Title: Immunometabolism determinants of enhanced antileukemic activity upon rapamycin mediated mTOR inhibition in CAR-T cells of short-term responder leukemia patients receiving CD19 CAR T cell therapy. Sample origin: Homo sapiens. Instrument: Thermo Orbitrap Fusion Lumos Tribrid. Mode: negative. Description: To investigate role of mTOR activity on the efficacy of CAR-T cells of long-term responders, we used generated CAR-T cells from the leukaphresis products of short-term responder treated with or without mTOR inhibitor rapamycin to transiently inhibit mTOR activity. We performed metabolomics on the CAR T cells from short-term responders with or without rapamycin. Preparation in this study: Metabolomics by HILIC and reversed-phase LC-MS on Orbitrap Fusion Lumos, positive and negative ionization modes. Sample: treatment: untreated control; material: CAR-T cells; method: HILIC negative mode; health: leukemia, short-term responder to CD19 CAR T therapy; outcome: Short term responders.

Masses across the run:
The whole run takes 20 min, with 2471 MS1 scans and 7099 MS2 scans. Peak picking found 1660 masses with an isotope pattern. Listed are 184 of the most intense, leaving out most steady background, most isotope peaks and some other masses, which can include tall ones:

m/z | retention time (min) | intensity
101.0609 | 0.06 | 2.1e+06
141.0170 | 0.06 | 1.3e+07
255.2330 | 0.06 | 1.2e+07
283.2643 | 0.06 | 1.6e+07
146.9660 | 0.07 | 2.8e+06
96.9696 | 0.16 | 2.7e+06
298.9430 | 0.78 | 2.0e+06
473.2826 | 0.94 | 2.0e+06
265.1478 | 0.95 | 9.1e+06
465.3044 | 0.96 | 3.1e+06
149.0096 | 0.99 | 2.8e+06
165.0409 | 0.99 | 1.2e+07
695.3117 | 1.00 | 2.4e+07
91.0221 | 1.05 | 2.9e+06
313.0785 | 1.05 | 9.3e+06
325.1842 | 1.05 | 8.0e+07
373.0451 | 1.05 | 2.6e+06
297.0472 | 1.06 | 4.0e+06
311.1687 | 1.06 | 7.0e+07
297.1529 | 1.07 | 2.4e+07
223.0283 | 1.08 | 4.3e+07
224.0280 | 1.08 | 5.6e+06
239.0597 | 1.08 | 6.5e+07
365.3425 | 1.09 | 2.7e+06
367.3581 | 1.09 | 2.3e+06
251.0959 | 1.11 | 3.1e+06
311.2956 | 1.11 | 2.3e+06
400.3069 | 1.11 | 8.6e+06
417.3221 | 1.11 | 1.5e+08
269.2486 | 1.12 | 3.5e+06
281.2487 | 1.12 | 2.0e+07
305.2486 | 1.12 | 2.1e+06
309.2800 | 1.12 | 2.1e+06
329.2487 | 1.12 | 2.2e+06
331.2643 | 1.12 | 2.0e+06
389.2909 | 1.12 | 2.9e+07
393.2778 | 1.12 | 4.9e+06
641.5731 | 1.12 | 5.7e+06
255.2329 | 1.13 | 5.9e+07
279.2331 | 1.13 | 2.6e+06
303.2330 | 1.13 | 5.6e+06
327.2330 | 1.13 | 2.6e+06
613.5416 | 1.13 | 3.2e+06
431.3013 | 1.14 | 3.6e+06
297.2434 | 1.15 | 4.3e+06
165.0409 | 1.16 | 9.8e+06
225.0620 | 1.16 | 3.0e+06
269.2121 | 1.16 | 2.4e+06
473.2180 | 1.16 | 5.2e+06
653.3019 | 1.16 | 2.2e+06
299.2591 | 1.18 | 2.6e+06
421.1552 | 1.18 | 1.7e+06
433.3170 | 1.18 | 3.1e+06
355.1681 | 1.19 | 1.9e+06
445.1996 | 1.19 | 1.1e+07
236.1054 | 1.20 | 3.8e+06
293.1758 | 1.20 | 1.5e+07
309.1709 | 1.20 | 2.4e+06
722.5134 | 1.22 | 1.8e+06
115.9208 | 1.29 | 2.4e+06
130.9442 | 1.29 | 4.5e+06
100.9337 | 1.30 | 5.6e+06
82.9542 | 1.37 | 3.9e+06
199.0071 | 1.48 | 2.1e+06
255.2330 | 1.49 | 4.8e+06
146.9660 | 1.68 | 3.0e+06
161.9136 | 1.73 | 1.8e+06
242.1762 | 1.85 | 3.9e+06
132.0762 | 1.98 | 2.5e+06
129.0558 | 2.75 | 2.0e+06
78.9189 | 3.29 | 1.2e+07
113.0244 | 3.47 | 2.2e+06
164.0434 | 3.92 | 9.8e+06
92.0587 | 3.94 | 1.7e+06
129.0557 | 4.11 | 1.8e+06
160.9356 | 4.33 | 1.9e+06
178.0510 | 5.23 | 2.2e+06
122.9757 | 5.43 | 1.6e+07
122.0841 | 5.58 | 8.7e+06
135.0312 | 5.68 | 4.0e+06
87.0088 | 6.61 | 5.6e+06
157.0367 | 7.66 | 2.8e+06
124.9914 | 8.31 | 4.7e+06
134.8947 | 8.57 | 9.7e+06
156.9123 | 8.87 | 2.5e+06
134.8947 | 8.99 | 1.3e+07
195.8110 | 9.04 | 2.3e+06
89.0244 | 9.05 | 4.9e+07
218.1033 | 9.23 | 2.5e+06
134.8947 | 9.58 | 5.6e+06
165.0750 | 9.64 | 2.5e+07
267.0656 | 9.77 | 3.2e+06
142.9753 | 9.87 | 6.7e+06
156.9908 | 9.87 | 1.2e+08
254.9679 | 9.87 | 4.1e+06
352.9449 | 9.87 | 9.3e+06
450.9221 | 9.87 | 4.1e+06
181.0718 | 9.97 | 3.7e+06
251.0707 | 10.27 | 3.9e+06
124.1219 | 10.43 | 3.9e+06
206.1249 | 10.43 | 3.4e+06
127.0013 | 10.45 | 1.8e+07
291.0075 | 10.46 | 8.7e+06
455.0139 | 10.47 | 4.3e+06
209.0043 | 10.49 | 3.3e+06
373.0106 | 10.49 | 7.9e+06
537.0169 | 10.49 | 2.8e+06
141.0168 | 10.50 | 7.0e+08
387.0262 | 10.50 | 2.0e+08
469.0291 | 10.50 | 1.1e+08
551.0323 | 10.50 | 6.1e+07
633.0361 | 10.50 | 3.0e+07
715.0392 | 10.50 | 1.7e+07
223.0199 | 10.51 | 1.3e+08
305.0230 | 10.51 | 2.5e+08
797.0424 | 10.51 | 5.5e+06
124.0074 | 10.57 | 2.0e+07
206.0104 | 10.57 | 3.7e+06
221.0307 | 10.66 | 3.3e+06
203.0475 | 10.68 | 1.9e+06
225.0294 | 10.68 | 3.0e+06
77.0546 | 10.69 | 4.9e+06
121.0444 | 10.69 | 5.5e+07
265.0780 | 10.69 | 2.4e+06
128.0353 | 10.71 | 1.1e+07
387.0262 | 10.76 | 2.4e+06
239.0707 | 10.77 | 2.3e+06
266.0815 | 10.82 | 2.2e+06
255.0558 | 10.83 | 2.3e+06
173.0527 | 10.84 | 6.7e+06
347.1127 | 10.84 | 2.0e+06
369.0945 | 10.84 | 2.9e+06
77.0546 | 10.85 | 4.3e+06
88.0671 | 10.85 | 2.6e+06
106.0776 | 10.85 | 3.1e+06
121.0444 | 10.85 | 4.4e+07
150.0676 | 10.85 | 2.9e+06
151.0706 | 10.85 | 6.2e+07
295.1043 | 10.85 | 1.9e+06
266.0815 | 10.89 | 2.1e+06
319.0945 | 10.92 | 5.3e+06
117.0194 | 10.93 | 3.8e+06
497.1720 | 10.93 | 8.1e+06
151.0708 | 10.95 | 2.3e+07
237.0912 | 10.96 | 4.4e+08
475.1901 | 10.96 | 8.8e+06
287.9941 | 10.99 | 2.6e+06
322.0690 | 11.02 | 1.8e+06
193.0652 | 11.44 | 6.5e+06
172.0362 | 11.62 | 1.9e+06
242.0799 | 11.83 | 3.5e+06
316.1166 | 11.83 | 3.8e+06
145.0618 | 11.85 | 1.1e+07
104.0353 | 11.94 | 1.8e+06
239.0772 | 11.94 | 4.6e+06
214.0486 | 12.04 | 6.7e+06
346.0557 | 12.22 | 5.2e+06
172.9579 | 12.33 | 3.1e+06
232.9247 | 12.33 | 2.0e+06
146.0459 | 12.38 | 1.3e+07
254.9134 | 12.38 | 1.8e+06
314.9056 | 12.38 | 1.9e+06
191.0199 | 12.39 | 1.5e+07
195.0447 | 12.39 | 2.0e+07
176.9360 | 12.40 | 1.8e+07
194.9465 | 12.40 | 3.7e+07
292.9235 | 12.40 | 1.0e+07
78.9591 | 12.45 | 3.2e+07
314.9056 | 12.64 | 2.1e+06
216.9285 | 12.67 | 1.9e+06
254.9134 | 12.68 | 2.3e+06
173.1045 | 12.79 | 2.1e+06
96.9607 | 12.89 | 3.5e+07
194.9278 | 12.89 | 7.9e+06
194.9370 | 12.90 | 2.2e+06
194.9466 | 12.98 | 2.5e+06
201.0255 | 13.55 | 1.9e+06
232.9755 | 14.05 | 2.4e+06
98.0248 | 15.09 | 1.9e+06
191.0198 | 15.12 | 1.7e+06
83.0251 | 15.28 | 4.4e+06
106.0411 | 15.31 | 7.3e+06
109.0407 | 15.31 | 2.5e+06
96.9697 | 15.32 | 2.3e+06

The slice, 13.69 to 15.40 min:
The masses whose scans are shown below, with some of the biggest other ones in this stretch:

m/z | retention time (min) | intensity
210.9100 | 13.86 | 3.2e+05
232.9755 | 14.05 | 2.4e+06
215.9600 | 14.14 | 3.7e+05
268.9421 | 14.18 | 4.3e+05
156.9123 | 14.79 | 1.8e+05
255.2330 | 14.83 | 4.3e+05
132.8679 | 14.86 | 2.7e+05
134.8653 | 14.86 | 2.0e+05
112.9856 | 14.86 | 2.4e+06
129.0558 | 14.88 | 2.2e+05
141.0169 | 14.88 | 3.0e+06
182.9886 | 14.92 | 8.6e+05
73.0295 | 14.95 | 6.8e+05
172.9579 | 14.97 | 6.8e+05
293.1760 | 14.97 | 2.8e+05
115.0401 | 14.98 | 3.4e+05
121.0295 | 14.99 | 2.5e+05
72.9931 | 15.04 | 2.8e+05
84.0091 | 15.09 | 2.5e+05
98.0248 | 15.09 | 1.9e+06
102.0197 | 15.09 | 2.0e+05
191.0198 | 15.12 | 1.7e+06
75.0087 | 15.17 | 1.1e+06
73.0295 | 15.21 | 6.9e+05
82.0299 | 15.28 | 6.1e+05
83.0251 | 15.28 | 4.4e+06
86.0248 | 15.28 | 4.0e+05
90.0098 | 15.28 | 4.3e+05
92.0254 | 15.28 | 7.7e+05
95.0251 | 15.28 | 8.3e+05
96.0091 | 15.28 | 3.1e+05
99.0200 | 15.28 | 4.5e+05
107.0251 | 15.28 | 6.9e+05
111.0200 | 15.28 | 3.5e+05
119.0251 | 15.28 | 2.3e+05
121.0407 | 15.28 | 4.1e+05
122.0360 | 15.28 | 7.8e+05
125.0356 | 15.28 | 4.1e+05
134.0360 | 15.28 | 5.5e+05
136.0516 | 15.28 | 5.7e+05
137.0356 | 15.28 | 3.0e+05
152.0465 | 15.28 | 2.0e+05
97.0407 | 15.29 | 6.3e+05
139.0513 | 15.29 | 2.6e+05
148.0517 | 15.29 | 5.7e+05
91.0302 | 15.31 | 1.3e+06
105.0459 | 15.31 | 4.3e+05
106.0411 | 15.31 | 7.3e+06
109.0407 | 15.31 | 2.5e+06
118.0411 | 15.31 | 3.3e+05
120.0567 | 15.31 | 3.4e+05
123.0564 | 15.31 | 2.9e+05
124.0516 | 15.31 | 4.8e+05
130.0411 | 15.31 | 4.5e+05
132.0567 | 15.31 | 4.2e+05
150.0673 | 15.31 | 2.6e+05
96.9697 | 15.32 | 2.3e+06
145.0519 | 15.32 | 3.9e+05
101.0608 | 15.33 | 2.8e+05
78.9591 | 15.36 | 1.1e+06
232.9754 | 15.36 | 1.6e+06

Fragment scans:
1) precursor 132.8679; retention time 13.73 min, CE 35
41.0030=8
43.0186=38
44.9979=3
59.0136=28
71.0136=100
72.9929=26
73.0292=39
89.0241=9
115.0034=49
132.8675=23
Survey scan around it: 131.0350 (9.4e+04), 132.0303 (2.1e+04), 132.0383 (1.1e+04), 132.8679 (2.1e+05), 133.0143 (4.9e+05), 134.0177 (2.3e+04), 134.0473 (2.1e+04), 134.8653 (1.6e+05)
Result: Unknown. The spectrum may be mixed.

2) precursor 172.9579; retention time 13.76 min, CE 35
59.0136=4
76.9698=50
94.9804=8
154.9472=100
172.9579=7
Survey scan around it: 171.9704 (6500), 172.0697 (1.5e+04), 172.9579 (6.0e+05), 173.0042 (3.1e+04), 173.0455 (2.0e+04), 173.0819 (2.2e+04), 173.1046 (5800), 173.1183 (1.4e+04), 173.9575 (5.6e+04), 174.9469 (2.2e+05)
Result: Reads as inorganic or metal-containing ion. (p = 0.80)

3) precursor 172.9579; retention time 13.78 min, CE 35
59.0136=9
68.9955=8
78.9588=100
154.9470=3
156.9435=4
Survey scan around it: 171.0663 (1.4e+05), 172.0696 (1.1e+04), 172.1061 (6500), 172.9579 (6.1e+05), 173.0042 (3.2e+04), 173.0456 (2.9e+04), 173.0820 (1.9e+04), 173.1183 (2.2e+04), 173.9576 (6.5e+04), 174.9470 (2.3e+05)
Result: Reads as inorganic or metal-containing ion. (p = 0.80)

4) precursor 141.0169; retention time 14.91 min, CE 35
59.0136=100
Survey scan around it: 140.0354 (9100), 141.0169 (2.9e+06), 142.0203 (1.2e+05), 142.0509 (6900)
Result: Probably not a sample metabolite as such: salt cluster ion, C4H6O4Na-. (p = 0.97)

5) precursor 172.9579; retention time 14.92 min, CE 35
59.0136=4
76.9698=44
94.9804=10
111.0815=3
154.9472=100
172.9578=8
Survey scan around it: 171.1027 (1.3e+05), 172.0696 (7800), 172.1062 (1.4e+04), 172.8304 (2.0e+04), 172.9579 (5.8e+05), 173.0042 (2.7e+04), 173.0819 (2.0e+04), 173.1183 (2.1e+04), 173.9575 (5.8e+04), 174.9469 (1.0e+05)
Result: Reads as inorganic or metal-containing ion. (p = 0.80)

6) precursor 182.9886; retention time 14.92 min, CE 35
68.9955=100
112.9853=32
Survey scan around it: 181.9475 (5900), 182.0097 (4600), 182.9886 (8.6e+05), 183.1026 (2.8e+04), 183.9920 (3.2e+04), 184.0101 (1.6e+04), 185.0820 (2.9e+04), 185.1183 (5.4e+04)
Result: Ion formula C3HF6O2-; adduct and structure open. This scan alone may not settle the call. (p = 0.93).
Annotated peaks:
  112.9853 C2F3O2-
  68.9955 CF3-

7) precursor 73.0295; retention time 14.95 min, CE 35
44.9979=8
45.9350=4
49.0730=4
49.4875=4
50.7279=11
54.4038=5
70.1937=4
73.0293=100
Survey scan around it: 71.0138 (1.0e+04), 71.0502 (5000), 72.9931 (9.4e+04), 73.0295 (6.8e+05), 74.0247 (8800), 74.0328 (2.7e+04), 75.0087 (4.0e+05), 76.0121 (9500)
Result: Ion formula C3H5O2-; adduct and structure open. Possibly formed in the source.

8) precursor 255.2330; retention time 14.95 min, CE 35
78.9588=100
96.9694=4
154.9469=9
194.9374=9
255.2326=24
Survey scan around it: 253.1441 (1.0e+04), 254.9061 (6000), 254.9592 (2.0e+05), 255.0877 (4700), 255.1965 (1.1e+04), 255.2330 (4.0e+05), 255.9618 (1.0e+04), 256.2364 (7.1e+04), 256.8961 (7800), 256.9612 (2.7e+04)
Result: Tentative composition C16H31O2-. Some main peaks are unassigned, so the spectrum may be mixed.

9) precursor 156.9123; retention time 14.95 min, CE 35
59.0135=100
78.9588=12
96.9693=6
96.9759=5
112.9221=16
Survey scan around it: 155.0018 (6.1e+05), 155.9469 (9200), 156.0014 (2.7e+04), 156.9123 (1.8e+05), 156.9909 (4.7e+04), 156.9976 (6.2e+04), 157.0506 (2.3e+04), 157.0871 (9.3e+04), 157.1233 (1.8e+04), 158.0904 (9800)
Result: Unassigned. The spectrum may be mixed.

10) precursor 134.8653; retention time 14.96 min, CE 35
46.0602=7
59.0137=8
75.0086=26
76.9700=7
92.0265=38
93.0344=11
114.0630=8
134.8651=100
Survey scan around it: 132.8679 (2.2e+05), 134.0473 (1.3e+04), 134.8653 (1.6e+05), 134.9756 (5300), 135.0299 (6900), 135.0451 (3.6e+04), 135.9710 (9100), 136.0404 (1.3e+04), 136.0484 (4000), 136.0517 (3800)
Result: Unassigned.

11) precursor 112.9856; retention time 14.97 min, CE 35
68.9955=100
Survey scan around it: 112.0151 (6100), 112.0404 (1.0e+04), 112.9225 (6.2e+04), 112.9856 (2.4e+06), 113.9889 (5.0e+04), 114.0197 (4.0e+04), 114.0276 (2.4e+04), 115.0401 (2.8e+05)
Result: Likely Trifluoroacetic acid, O=C(O)C(F)(F)F (C2HF3O2, [M-H]-). (p = 0.76).
Annotated peaks:
  68.9955 CF3-
Chance of each structure for C2HF3O2 [M-H]-:
  0.76 Trifluoroacetic acid, O=C(O)C(F)(F)F
  0.24 none of these

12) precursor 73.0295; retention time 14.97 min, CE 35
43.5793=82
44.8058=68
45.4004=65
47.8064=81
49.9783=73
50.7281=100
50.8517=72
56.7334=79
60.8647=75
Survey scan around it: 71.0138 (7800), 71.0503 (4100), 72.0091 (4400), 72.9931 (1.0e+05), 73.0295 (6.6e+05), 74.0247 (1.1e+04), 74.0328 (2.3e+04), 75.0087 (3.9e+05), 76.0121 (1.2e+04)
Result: Ion formula C3H5O2-; adduct and structure open. This scan alone may not settle the call. Some main peaks are unassigned, so the spectrum may be mixed.

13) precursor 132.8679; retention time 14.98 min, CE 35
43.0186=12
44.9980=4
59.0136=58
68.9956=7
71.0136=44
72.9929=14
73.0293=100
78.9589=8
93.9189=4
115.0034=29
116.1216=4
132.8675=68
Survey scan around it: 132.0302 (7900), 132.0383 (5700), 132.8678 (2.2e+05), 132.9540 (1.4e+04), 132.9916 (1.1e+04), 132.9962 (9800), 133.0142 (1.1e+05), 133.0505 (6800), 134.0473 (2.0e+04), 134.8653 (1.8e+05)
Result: Unassigned.

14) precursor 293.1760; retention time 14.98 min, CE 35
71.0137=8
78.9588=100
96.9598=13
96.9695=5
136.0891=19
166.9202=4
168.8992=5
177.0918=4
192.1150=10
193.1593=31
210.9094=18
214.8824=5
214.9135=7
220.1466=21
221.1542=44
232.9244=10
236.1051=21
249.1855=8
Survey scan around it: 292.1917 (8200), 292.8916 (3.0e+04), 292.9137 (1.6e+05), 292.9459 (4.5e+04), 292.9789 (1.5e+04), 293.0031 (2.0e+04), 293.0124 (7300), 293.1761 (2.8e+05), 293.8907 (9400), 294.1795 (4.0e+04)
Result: Likely formula C17H26O4 ([M-H]-, ion C17H25O4-). (p = 0.95) The spectrum may be mixed.
Annotated peaks:
  249.1855 C16H25O2-
  236.1051 C13H16O4-•
  221.1542 C14H21O2-
  220.1466 C14H20O2-•
  193.1593 C13H21O-
  192.1150 C12H16O2-•
  177.0918 C11H13O2-
  136.0891 C9H12O-•
  71.0137 C3H3O2-
Chance of each structure for C17H26O4 [M-H]-:
  0.26 CC(C)(C)C1=CC(O)(CCC(=O)O)C=C(C(C)(C)C)C1=O
  0.03 2-(3,5-ditert-butyl-4-hydroxyphenoxy)propanoic acid, CC(Oc1cc(C(C)(C)C)c(O)c(C(C)(C)C)c1)C(=O)O
  0.71 none of these

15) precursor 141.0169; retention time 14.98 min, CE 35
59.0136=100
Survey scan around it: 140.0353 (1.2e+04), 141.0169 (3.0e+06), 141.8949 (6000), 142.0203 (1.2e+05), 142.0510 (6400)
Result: Probably not a sample metabolite as such: salt cluster ion, C4H6O4Na-. (p = 0.97)

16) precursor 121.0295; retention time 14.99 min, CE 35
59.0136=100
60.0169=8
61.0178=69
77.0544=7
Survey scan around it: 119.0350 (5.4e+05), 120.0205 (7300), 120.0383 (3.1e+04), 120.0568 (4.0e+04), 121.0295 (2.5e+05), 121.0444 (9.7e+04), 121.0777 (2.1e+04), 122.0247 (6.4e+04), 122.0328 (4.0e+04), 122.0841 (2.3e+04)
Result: Likely formula C7H6O2 ([M-H]-, ion C7H5O2-).

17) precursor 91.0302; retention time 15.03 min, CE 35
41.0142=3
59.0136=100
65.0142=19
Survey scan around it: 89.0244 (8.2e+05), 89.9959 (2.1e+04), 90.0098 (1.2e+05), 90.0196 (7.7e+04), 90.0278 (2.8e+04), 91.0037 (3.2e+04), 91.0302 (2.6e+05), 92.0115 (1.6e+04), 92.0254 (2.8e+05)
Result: Ion formula C5H3N2-; adduct and structure open. This scan alone may not settle the call. Some main peaks are unassigned, so the spectrum may be mixed.

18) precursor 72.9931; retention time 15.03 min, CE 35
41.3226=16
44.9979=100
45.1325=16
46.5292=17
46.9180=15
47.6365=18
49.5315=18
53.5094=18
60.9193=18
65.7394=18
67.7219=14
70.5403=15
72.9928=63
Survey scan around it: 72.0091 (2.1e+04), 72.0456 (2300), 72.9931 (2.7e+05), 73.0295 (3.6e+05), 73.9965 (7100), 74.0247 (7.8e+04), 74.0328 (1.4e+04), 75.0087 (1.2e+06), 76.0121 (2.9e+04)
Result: Ion formula C2HO3-; adduct and structure open. Possibly formed in the source. The spectrum may be mixed.

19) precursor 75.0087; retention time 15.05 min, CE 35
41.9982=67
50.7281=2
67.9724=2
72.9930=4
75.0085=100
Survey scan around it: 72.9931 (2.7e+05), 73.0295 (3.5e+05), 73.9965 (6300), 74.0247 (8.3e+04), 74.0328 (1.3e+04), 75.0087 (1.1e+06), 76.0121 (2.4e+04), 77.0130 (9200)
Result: Tentative composition C2H3O3-.

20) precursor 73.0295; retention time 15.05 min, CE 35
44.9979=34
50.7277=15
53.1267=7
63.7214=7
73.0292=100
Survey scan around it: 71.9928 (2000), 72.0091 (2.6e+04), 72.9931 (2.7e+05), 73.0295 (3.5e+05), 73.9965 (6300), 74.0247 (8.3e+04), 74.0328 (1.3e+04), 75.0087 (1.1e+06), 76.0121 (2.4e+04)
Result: Ion formula C3H5O2-; adduct and structure open. This scan alone may not settle the call. (p = 0.98).
Annotated peaks:
  73.0292 precursor
  44.9979 CHO2-
Chance of each structure for C3H6O2 [M-H]-:
  0.09 propionate, CCC(=O)O
  0.05 Hydroxyacetone, CC(=O)CO
  0.03 Methyl acetate, COC(C)=O
  0.83 none of these

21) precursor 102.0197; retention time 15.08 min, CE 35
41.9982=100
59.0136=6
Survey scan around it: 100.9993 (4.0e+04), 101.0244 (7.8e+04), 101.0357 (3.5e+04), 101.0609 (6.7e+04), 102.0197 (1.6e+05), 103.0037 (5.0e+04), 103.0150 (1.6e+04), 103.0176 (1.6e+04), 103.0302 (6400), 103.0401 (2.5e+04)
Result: Ion formula C3H4NO3-; adduct and structure open. (p = 0.97).
Annotated peaks:
  59.0136 C2H3O2-
  41.9982 CNO-

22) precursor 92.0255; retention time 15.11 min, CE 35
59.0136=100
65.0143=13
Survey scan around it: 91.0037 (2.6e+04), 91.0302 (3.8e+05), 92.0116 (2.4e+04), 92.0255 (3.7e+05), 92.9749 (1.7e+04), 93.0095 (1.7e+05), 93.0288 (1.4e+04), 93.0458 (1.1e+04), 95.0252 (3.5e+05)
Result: Ion formula C4H2N3-; adduct and structure open. This scan alone may not settle the call. Some main peaks are unassigned, so the spectrum may be mixed.

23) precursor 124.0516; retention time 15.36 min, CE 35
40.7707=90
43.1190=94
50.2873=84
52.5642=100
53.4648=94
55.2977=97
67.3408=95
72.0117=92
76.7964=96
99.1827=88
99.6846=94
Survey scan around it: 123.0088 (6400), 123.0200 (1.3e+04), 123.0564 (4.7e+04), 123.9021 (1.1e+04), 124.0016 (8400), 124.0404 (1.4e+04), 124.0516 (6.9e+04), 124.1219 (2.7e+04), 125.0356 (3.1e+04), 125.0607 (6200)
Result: Tentative composition C5H6N3O-. This ion alone may not settle the call. Some main peaks are unassigned, so the spectrum may be mixed. The spectrum may be mixed.

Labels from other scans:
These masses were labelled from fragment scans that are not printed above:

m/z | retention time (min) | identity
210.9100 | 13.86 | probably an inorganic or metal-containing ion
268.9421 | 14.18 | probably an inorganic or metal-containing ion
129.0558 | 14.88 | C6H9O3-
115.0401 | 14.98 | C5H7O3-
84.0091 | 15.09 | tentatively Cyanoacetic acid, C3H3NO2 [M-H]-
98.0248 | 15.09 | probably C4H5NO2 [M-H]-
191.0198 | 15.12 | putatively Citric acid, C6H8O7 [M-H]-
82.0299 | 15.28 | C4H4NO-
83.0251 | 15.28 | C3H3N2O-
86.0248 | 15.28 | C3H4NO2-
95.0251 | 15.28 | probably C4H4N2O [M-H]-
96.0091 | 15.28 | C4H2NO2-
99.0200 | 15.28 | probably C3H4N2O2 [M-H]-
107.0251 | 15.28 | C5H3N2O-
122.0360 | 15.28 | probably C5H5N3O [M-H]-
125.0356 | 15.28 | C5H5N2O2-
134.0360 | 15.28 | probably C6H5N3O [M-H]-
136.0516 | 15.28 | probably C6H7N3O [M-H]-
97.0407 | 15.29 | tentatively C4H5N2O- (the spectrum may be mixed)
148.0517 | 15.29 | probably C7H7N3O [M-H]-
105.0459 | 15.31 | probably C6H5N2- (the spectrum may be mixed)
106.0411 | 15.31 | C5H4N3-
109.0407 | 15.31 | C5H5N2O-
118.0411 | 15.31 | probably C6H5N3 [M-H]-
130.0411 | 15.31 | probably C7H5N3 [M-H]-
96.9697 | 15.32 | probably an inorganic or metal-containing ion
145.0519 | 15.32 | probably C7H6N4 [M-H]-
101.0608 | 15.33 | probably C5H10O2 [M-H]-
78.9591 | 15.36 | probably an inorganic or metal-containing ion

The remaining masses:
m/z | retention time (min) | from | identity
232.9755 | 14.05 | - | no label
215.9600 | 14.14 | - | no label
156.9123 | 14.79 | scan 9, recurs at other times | no label (perhaps background, or a peak's tail)
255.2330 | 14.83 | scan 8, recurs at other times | tentatively C16H31O2- (the spectrum may be mixed) (perhaps background, or a peak's tail)
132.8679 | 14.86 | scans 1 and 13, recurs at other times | no label (perhaps background, or a peak's tail)
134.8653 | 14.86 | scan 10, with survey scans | probably an isotope peak of 132.8679
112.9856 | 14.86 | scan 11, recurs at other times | likely Trifluoroacetic acid, C2HF3O2 [M-H]-, usually a lab contaminant (perhaps background, or a peak's tail)
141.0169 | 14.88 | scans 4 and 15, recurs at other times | probably a salt cluster ion (perhaps background, or a peak's tail)
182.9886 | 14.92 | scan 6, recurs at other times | probably C3HF6O2- (perhaps background, or a peak's tail)
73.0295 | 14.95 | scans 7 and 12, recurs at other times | probably C3H5O2- (perhaps background, or a peak's tail)
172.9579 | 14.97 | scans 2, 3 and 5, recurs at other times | probably an inorganic or metal-containing ion (perhaps background, or a peak's tail)
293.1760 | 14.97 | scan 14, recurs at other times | probably C17H26O4 [M-H]- (the spectrum may be mixed) (perhaps background, or a peak's tail)
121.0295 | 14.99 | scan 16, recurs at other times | probably C7H6O2 [M-H]- (perhaps background, or a peak's tail)
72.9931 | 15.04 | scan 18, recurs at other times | probably C2HO3- (the spectrum may be mixed) (perhaps background, or a peak's tail)
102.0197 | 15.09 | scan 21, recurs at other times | C3H4NO3- (perhaps background, or a peak's tail)
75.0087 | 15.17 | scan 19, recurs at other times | tentatively C2H3O3- (perhaps background, or a peak's tail)
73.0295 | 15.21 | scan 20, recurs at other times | probably C3H5O2- (perhaps background, or a peak's tail)
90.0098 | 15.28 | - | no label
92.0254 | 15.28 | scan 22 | probably C4H2N3- (the spectrum may be mixed)
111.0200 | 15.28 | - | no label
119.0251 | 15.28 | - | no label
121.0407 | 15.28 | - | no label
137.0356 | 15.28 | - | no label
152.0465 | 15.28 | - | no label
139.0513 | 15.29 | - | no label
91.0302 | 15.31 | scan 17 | probably C5H3N2- (the spectrum may be mixed)
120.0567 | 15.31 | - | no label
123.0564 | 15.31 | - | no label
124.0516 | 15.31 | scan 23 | tentatively C5H6N3O- (the spectrum may be mixed)
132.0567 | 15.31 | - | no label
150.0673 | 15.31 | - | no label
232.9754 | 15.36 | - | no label